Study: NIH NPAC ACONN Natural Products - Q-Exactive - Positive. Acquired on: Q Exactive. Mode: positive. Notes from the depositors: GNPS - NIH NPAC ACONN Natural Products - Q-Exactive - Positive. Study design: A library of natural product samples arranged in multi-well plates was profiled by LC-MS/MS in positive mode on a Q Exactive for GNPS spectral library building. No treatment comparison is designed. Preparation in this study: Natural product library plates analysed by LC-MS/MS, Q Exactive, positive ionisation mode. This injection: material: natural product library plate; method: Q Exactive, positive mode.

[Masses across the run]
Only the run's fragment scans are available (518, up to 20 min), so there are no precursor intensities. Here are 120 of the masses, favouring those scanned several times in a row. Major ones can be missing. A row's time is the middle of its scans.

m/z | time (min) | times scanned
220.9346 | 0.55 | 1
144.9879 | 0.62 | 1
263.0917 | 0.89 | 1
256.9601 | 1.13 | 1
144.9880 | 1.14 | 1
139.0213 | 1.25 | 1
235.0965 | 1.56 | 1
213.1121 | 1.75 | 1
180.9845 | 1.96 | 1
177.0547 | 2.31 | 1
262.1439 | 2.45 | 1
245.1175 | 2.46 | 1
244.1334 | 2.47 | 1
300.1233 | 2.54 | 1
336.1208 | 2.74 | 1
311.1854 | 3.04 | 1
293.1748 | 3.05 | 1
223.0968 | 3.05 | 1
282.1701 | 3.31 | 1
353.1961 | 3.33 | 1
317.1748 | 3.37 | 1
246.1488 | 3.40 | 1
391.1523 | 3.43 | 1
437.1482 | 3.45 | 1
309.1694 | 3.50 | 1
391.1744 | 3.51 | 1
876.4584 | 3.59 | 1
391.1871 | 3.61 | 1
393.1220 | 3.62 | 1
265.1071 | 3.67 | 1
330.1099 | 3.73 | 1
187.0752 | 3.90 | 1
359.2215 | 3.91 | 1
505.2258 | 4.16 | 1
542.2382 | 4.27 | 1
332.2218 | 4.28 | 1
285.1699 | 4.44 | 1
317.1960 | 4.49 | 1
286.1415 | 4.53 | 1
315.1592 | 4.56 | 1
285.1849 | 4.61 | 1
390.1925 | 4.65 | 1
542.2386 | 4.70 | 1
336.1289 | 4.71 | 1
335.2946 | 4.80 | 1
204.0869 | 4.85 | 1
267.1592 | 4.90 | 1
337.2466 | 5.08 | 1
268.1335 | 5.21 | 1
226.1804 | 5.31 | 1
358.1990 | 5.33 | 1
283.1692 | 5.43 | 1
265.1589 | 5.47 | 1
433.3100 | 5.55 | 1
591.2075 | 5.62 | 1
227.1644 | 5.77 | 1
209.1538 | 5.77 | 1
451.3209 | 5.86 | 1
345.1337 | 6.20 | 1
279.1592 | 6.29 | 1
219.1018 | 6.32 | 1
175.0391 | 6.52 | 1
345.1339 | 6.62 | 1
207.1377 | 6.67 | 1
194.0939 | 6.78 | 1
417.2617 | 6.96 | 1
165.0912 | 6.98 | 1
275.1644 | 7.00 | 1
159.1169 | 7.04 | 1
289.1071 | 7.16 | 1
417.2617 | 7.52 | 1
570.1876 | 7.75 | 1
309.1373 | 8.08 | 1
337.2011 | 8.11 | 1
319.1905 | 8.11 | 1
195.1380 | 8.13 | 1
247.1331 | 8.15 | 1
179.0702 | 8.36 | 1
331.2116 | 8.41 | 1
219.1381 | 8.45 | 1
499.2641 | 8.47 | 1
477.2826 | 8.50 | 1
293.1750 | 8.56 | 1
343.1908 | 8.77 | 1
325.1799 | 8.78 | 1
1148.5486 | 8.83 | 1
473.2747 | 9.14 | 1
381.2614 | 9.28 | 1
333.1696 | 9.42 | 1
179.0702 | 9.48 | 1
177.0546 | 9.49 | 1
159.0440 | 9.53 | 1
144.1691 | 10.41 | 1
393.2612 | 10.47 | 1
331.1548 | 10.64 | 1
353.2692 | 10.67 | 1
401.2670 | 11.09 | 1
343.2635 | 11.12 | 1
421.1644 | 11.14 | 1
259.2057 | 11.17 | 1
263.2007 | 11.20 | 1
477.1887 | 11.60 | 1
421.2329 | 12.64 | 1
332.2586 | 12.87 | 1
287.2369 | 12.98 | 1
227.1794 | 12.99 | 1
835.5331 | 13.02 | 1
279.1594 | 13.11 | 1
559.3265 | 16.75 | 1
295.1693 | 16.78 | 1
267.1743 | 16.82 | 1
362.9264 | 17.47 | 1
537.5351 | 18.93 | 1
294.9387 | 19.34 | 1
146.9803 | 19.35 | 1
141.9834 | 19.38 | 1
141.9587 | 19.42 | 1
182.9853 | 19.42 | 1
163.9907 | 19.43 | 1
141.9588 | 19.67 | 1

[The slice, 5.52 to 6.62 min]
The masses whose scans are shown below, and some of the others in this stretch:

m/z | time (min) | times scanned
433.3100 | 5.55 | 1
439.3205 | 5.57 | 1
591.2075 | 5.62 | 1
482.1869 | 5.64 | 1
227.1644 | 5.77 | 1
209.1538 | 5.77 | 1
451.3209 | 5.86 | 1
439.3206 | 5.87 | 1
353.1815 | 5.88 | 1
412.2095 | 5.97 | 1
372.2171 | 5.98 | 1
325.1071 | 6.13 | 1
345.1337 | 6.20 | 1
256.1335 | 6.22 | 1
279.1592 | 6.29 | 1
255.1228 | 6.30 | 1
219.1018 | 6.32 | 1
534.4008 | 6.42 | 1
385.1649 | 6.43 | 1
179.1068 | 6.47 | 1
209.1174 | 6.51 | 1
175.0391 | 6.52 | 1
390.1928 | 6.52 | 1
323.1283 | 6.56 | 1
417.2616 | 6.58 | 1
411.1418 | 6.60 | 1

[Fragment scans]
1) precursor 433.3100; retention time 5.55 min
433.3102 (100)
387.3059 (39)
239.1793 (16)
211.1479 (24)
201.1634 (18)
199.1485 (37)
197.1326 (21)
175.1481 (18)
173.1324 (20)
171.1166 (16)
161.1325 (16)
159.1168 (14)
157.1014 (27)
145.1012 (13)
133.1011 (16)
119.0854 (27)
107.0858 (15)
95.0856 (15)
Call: The ion is C30H41O2+. (p = 0.99).
Annotated peaks: 95.0856 = C7H11+ | 107.0858 = C8H11+ | 119.0854 = C9H11+ | 133.1011 = C10H13+ | 145.1012 = C11H13+ | 157.1014 = C12H13+ | 159.1168 = C12H15+ | 161.1325 = C12H17+ | 171.1166 = C13H15+ | 173.1324 = C13H17+ | 175.1481 = C13H19+ | 197.1326 = C15H17+ | 199.1485 = C15H19+ | 201.1634 = C15H21+ | 211.1479 = C16H19+ | 239.1793 = C18H23+ | 387.3059 = C29H39+ | 433.3102 = precursor

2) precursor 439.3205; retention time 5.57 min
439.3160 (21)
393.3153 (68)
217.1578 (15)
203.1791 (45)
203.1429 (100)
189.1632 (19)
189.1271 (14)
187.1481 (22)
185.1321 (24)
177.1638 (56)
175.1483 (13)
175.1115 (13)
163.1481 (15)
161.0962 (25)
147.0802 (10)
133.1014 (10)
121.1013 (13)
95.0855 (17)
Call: Level 3: related to the [M+H-H2O]+ ion of 3-Hydroxy-11-ursen-28,13-olide, CC1CCC23CCC4(C)C5(C)CCC6C(C)(C)C(O)CCC6(C)C5C=CC4(OC2=O)C3C1C, with +O -CH2 (+1.9793 Da). 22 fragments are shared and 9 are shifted. Ion formula C29H43O3+. The scaffold is a hypothesis.
Annotated peaks: 95.0855 = C7H11+ | 121.1013 = C9H13+ | 133.1014 = C10H13+ | 147.0802 = C10H11O+ | 161.0962 = C11H13O+ | 163.1481 = C12H19+ | 175.1115 = C12H15O+ | 175.1483 = C13H19+ | 177.1638 = C13H21+ | 185.1321 = C14H17+ | 187.1481 = C14H19+ | 189.1271 = C13H17O+ | 189.1632 = C14H21+ | 203.1429 = C14H19O+ | 203.1791 = C15H23+ | 217.1578 = C15H21O+ | 393.3153 = C28H41O+ | 439.3160 = precursor

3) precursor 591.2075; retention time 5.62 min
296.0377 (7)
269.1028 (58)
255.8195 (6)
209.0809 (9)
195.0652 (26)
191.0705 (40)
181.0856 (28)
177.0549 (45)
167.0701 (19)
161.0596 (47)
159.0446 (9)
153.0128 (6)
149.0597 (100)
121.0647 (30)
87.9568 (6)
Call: The ion is C29H35O13+. (p = 0.99).
Annotated peaks: 121.0647 = C8H9O+ | 149.0597 = C9H9O2+ | 159.0446 = C10H7O2+ | 161.0596 = C10H9O2+ | 167.0701 = C9H11O3+ | 177.0549 = C10H9O3+ | 181.0856 = C10H13O3+ | 191.0705 = C11H11O3+ | 195.0652 = C10H11O4+ | 209.0809 = C11H13O4+ | 269.1028 = C13H17O6+

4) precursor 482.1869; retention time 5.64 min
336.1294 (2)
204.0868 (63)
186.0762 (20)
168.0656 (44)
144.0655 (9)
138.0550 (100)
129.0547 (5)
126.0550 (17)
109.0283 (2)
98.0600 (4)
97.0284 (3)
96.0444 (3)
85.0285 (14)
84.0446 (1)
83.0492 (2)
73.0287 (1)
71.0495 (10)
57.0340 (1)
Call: Level 3: related to the [M+H-H2O]+ ion of Glycan Le-A Trisaccharide, CC(=O)NC1C(O)OC(CO)C(OC2OC(C)C(O)C(O)C2O)C1OC1OC(CO)C(O)C(O)C1O, with -CH2O (-30.0106 Da). (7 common, 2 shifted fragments) Ion formula C19H32NO13+.
Annotated peaks: 96.0444 = C5H6NO+ | 97.0284 = C5H5O2+ | 109.0283 = C6H5O2+ | 126.0550 = C6H8NO2+ | 138.0550 = C7H8NO2+ | 144.0655 = C6H10NO3+ | 168.0656 = C8H10NO3+ | 186.0762 = C8H12NO4+ | 204.0868 = C8H14NO5+ | 336.1294 = C13H22NO9+

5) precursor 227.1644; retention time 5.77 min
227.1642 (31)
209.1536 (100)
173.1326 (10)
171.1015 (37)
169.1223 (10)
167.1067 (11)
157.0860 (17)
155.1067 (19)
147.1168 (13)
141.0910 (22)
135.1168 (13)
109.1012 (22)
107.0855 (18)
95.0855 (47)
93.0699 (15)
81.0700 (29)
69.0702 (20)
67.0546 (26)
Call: Level 3: related to the [M+H-2H2O]+ ion of 12-Hydroxy lauric acid, O=C(O)CCCCCCCCCCCO, with +CH2O2 (+46.0055 Da). 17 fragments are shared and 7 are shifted. Ion formula C13H23O3+. The link is tentative.
Annotated peaks: 67.0546 = C5H7+ | 69.0702 = C5H9+ | 81.0700 = C6H9+ | 93.0699 = C7H9+ | 95.0855 = C7H11+ | 107.0855 = C8H11+ | 109.1012 = C8H13+ | 135.1168 = C10H15+ | 141.0910 = C8H13O2+ | 155.1067 = C9H15O2+ | 157.0860 = C8H13O3+ | 167.1067 = C10H15O2+ | 169.1223 = C10H17O2+ | 171.1015 = C9H15O3+ | 209.1536 = C13H21O2+ | 227.1642 = precursor

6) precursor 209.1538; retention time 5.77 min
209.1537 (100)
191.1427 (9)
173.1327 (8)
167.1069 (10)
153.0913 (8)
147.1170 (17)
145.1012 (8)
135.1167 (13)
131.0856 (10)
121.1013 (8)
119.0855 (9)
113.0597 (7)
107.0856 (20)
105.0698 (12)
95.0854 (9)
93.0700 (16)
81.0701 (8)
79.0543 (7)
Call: The ion is C13H21O2+. (p = 1.00).
Annotated peaks: 79.0543 = C6H7+ | 81.0701 = C6H9+ | 93.0700 = C7H9+ | 95.0854 = C7H11+ | 105.0698 = C8H9+ | 107.0856 = C8H11+ | 113.0597 = C6H9O2+ | 119.0855 = C9H11+ | 121.1013 = C9H13+ | 131.0856 = C10H11+ | 135.1167 = C10H15+ | 145.1012 = C11H13+ | 147.1170 = C11H15+ | 153.0913 = C9H13O2+ | 167.1069 = C10H15O2+ | 173.1327 = C13H17+ | 191.1427 = C13H19O+ | 209.1537 = precursor

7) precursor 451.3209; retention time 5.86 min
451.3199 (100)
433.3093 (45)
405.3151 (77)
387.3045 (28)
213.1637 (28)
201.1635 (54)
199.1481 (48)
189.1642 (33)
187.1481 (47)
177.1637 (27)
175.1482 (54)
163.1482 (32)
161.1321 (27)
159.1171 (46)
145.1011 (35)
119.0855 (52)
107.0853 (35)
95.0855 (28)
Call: The ion is C30H43O3+. (p = 1.00).
Annotated peaks: 95.0855 = C7H11+ | 107.0853 = C8H11+ | 119.0855 = C9H11+ | 145.1011 = C11H13+ | 159.1171 = C12H15+ | 161.1321 = C12H17+ | 163.1482 = C12H19+ | 175.1482 = C13H19+ | 177.1637 = C13H21+ | 187.1481 = C14H19+ | 189.1642 = C14H21+ | 199.1481 = C15H19+ | 201.1635 = C15H21+ | 213.1637 = C16H21+ | 387.3045 = C29H39+ | 405.3151 = C29H41O+ | 433.3093 = C30H41O2+ | 451.3199 = precursor

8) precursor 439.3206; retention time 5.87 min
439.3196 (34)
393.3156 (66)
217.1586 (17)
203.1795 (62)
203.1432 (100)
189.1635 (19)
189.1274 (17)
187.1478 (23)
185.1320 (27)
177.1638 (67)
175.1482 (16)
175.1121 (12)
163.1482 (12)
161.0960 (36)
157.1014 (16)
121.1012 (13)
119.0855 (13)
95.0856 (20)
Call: The ion is C29H43O3+. (p = 1.00).
Annotated peaks: 95.0856 = C7H11+ | 119.0855 = C9H11+ | 121.1012 = C9H13+ | 157.1014 = C12H13+ | 161.0960 = C11H13O+ | 163.1482 = C12H19+ | 175.1121 = C12H15O+ | 175.1482 = C13H19+ | 177.1638 = C13H21+ | 185.1320 = C14H17+ | 187.1478 = C14H19+ | 189.1274 = C13H17O+ | 189.1635 = C14H21+ | 203.1432 = C14H19O+ | 203.1795 = C15H23+ | 217.1586 = C15H21O+ | 393.3156 = C28H41O+ | 439.3196 = precursor

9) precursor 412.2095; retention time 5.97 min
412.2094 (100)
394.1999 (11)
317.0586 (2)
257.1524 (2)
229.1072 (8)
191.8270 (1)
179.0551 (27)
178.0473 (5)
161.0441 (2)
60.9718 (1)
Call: Mass differences fit H2O to 394.1999. Formula candidates: C17H35NO8P+, score 0.50; C22H31NNaO5+, score 0.46.

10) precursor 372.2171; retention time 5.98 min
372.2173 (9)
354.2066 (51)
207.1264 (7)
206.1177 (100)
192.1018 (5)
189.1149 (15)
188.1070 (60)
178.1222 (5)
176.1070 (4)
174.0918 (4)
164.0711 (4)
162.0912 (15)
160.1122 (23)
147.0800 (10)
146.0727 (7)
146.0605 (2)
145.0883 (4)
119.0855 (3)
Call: The ion is C22H30NO4+. (p = 0.99).
Annotated peaks: 147.0800 = C10H11O+ | 160.1122 = C11H14N+ | 162.0912 = C10H12NO+ | 178.1222 = C11H16NO+ | 188.1070 = C12H14NO+ | 189.1149 = C12H15NO+• | 192.1018 = C11H14NO2+ | 206.1177 = C12H16NO2+ | 354.2066 = C22H28NO3+ | 372.2173 = precursor

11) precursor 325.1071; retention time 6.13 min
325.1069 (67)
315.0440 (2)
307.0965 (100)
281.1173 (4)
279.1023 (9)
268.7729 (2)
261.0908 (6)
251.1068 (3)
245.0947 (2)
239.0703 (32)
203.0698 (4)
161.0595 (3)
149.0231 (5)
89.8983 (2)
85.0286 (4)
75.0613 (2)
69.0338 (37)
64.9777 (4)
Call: The ion is C19H17O5+. (p = 1.00).
Annotated peaks: 69.0338 = C4H5O+ | 85.0286 = C4H5O2+ | 149.0231 = C8H5O3+ | 203.0698 = C12H11O3+ | 239.0703 = C15H11O3+ | 261.0908 = C18H13O2+ | 279.1023 = C18H15O3+ | 281.1173 = C18H17O3+ | 307.0965 = C19H15O4+ | 325.1069 = precursor

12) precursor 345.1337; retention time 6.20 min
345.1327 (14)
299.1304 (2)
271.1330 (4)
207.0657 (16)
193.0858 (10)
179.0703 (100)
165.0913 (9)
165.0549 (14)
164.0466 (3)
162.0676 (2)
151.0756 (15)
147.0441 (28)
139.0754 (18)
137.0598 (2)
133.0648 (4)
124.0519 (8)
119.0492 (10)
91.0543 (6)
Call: Ion C19H21O6+, likely [M+H]+ of C19H20O6; structure open. (p = 0.78).
Annotated peaks: 91.0543 = C7H7+ | 119.0492 = C8H7O+ | 139.0754 = C8H11O2+ | 147.0441 = C9H7O2+ | 151.0756 = C9H11O2+ | 165.0549 = C9H9O3+ | 165.0913 = C10H13O2+ | 179.0703 = C10H11O3+ | 193.0858 = C11H13O3+ | 207.0657 = C11H11O4+ | 271.1330 = C17H19O3+ | 345.1327 = precursor

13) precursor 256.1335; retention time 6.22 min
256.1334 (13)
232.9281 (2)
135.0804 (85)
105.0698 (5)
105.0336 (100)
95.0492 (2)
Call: The ion is C16H18NO2+. (p = 1.00).
Annotated peaks: 105.0336 = C7H5O+ | 105.0698 = C8H9+ | 135.0804 = C9H11O+ | 256.1334 = precursor

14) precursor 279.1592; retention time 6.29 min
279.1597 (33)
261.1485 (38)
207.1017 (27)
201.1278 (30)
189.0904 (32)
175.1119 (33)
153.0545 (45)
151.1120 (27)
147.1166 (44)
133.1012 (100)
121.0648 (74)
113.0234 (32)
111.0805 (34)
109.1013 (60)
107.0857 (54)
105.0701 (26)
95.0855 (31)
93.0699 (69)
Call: The ion is C16H23O4+. (p = 0.99).
Annotated peaks: 93.0699 = C7H9+ | 95.0855 = C7H11+ | 105.0701 = C8H9+ | 107.0857 = C8H11+ | 109.1013 = C8H13+ | 111.0805 = C7H11O+ | 113.0234 = C5H5O3+ | 121.0648 = C8H9O+ | 133.1012 = C10H13+ | 147.1166 = C11H15+ | 151.1120 = C10H15O+ | 153.0545 = C8H9O3+ | 175.1119 = C12H15O+ | 189.0904 = C12H13O2+ | 201.1278 = C14H17O+ | 207.1017 = C12H15O3+ | 261.1485 = C16H21O3+ | 279.1597 = precursor

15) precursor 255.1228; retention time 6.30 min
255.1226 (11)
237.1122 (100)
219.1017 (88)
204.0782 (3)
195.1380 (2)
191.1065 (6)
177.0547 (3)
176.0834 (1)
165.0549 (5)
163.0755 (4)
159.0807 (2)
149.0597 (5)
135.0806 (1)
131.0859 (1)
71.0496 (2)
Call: Ion C13H19O5+, likely [M+H]+ of C13H18O5; structure open. (p = 0.99).
Structure candidates for C13H18O5 [M+H]+, most likely first: Phomalone, CCCC(=O)c1c(OC)cc(O)c(CCO)c1O: 0.22 | other: 0.78
Annotated peaks: 149.0597 = C9H9O2+ | 163.0755 = C10H11O2+ | 165.0549 = C9H9O3+ | 191.1065 = C12H15O2+ | 219.1017 = C13H15O3+ | 237.1122 = C13H17O4+ | 255.1226 = precursor

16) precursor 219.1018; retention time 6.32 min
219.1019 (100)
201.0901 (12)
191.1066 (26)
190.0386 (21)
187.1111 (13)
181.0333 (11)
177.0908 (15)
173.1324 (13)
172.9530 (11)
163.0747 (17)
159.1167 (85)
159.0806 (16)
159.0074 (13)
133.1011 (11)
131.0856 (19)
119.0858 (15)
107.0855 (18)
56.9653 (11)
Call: The ion is C13H15O3+. (p = 0.99).
Annotated peaks: 107.0855 = C8H11+ | 119.0858 = C9H11+ | 131.0856 = C10H11+ | 133.1011 = C10H13+ | 159.0806 = C11H11O+ | 163.0747 = C10H11O2+ | 177.0908 = C11H13O2+ | 191.1066 = C12H15O2+ | 201.0901 = C13H13O2+ | 219.1019 = precursor

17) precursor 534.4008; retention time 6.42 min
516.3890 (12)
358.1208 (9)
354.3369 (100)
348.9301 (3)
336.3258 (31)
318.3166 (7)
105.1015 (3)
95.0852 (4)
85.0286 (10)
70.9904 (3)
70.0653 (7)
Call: Ion C28H56NO8+, likely [M+H]+ of C28H55NO8; structure open. (p = 0.98).
Annotated peaks: 70.0653 = C4H8N+ | 85.0286 = C4H5O2+ | 95.0852 = C7H11+ | 336.3258 = C22H42NO+ | 354.3369 = C22H44NO2+ | 516.3890 = C28H54NO7+

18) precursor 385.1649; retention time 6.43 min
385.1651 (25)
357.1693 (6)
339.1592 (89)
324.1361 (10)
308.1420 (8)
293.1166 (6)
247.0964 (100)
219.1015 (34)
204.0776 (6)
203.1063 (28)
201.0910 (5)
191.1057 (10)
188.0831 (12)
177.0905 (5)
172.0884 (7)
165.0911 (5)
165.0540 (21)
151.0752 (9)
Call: The ion is C22H25O6+. (p = 1.00).
Annotated peaks: 151.0752 = C9H11O2+ | 165.0540 = C9H9O3+ | 165.0911 = C10H13O2+ | 177.0905 = C11H13O2+ | 188.0831 = C12H12O2+• | 191.1057 = C12H15O2+ | 201.0910 = C13H13O2+ | 203.1063 = C13H15O2+ | 219.1015 = C13H15O3+ | 247.0964 = C14H15O4+ | 293.1166 = C19H17O3+ | 339.1592 = C21H23O4+ | 357.1693 = C21H25O5+ | 385.1651 = precursor

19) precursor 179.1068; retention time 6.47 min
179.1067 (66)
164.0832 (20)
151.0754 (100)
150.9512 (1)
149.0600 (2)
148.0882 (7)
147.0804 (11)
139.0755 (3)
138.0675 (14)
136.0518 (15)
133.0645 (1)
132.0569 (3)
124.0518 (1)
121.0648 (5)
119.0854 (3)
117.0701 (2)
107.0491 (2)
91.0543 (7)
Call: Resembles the [M+H-H2O]+ spectrum of 1-(3,4-dimethoxyphenyl)-2-methylpropan-2-ol (COc1ccc(CC(C)(C)O)cc1OC, m/z 193.1223); the precursor differs by -CH2. (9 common, 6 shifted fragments) That gives C11H15O2+. The link is tentative.
Annotated peaks: 91.0543 = C7H7+ | 107.0491 = C7H7O+ | 117.0701 = C9H9+ | 121.0648 = C8H9O+ | 133.0645 = C9H9O+ | 136.0518 = C8H8O2+• | 138.0675 = C8H10O2+• | 139.0755 = C8H11O2+ | 147.0804 = C10H11O+ | 149.0600 = C9H9O2+ | 151.0754 = C9H11O2+ | 164.0832 = C10H12O2+• | 179.1067 = precursor

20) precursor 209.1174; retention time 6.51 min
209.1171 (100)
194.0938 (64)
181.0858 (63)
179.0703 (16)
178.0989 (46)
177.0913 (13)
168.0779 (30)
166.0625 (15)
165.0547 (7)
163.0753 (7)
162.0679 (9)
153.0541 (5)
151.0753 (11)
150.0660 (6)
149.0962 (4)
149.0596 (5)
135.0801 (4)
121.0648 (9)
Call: The ion is C12H17O3+. (p = 1.00).
Annotated peaks: 121.0648 = C8H9O+ | 135.0801 = C9H11O+ | 149.0596 = C9H9O2+ | 149.0962 = C10H13O+ | 151.0753 = C9H11O2+ | 153.0541 = C8H9O3+ | 162.0679 = C10H10O2+• | 163.0753 = C10H11O2+ | 165.0547 = C9H9O3+ | 166.0625 = C9H10O3+• | 168.0779 = C9H12O3+• | 177.0913 = C11H13O2+ | 178.0989 = C11H14O2+• | 179.0703 = C10H11O3+ | 181.0858 = C10H13O3+ | 194.0938 = C11H14O3+• | 209.1171 = precursor

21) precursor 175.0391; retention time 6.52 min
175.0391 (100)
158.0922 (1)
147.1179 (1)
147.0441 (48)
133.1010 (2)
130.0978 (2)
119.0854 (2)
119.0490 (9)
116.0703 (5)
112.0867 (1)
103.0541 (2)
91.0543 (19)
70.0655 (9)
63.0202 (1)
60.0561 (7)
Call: Mass differences fit CO to 147.0441. By mass alone: 70.0655 C4H8N+.

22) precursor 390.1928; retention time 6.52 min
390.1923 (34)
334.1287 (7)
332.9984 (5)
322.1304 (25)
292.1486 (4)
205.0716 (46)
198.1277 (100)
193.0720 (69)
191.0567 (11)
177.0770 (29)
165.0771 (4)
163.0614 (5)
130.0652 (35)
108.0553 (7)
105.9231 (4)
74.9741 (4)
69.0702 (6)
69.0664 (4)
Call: Tentative: Roquefortine C (C22H23N5O2, [M+H]+), C=CC(C)(C)C12CC3C(=O)NC(=Cc4cnc[nH]4)C(=O)N3C1Nc1ccccc12, or a close isomer.
Annotated peaks: 69.0702 = C5H9+ | 130.0652 = C9H8N+ | 163.0614 = C7H7N4O+ | 165.0771 = C7H9N4O+ | 191.0567 = C8H7N4O2+ | 193.0720 = C8H9N4O2+ | 198.1277 = C14H16N+ | 205.0716 = C9H9N4O2+ | 322.1304 = C17H16N5O2+ | 334.1287 = C18H16N5O2+ | 390.1923 = precursor

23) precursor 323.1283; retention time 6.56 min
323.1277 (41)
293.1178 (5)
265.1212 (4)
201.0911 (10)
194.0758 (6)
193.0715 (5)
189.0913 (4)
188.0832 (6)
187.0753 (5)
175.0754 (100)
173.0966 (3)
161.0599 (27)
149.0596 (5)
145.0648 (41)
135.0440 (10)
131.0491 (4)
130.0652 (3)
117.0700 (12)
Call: Best ion formula, uncertain: C20H19O4+. (p = 0.80).
Structure candidates, most likely first: Zuonin A, CC1C(c2ccc3c(c2)OCO3)OC(c2ccc3c(c2)OCO3)C1C as [M+H-H2O]+: 0.09 | C=CC(c1ccc2c(c1)OCO2)C(C=C)c1ccc2c(c1)OCO2 as [M+H]+: 0.08 | other: 0.83
Annotated peaks: 117.0700 = C9H9+ | 135.0440 = C8H7O2+ | 145.0648 = C10H9O+ | 149.0596 = C9H9O2+ | 161.0599 = C10H9O2+ | 175.0754 = C11H11O2+ | 187.0753 = C12H11O2+ | 189.0913 = C12H13O2+ | 201.0911 = C13H13O2+ | 293.1178 = C19H17O3+ | 323.1277 = precursor

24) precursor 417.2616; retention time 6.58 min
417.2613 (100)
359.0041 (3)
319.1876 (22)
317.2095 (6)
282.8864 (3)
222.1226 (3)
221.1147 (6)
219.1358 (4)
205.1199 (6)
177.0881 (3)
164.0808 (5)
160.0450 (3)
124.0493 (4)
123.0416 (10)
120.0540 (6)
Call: Best ion formula, uncertain: C23H38NaO5+. (p = 0.51).
Annotated peaks: 123.0416 = C5H8NaO2+ | 177.0881 = C9H14NaO2+ | 205.1199 = C11H18NaO2+ | 219.1358 = C12H20NaO2+ | 221.1147 = C11H18NaO3+ | 317.2095 = C18H30NaO3+ | 319.1876 = C17H28NaO4+ | 417.2613 = precursor

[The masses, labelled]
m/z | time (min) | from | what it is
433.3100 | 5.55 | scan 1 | C30H41O2+
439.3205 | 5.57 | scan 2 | C29H43O3+
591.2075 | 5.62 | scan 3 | C29H35O13+
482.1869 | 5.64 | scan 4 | C19H32NO13+
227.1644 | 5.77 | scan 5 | C13H23O3+
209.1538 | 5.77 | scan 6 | C13H21O2+
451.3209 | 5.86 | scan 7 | C30H43O3+
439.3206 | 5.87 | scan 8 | C29H43O3+
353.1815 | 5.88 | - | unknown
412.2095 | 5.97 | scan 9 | unknown
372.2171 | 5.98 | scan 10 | C22H30NO4+
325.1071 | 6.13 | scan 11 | C19H17O5+
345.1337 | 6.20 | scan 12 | probably C19H20O6 [M+H]+
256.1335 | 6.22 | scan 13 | C16H18NO2+
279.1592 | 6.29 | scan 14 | C16H23O4+
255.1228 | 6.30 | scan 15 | probably C13H18O5 [M+H]+
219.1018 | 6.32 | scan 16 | C13H15O3+
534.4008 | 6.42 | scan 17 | probably C28H55NO8 [M+H]+
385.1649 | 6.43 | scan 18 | C22H25O6+
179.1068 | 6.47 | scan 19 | C11H15O2+
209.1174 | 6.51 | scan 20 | C12H17O3+
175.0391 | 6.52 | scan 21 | unknown
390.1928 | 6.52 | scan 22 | tentatively Roquefortine C or an isomer, C22H23N5O2 [M+H]+
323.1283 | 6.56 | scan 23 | tentatively C20H19O4+
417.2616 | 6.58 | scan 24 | tentatively C23H38NaO5+
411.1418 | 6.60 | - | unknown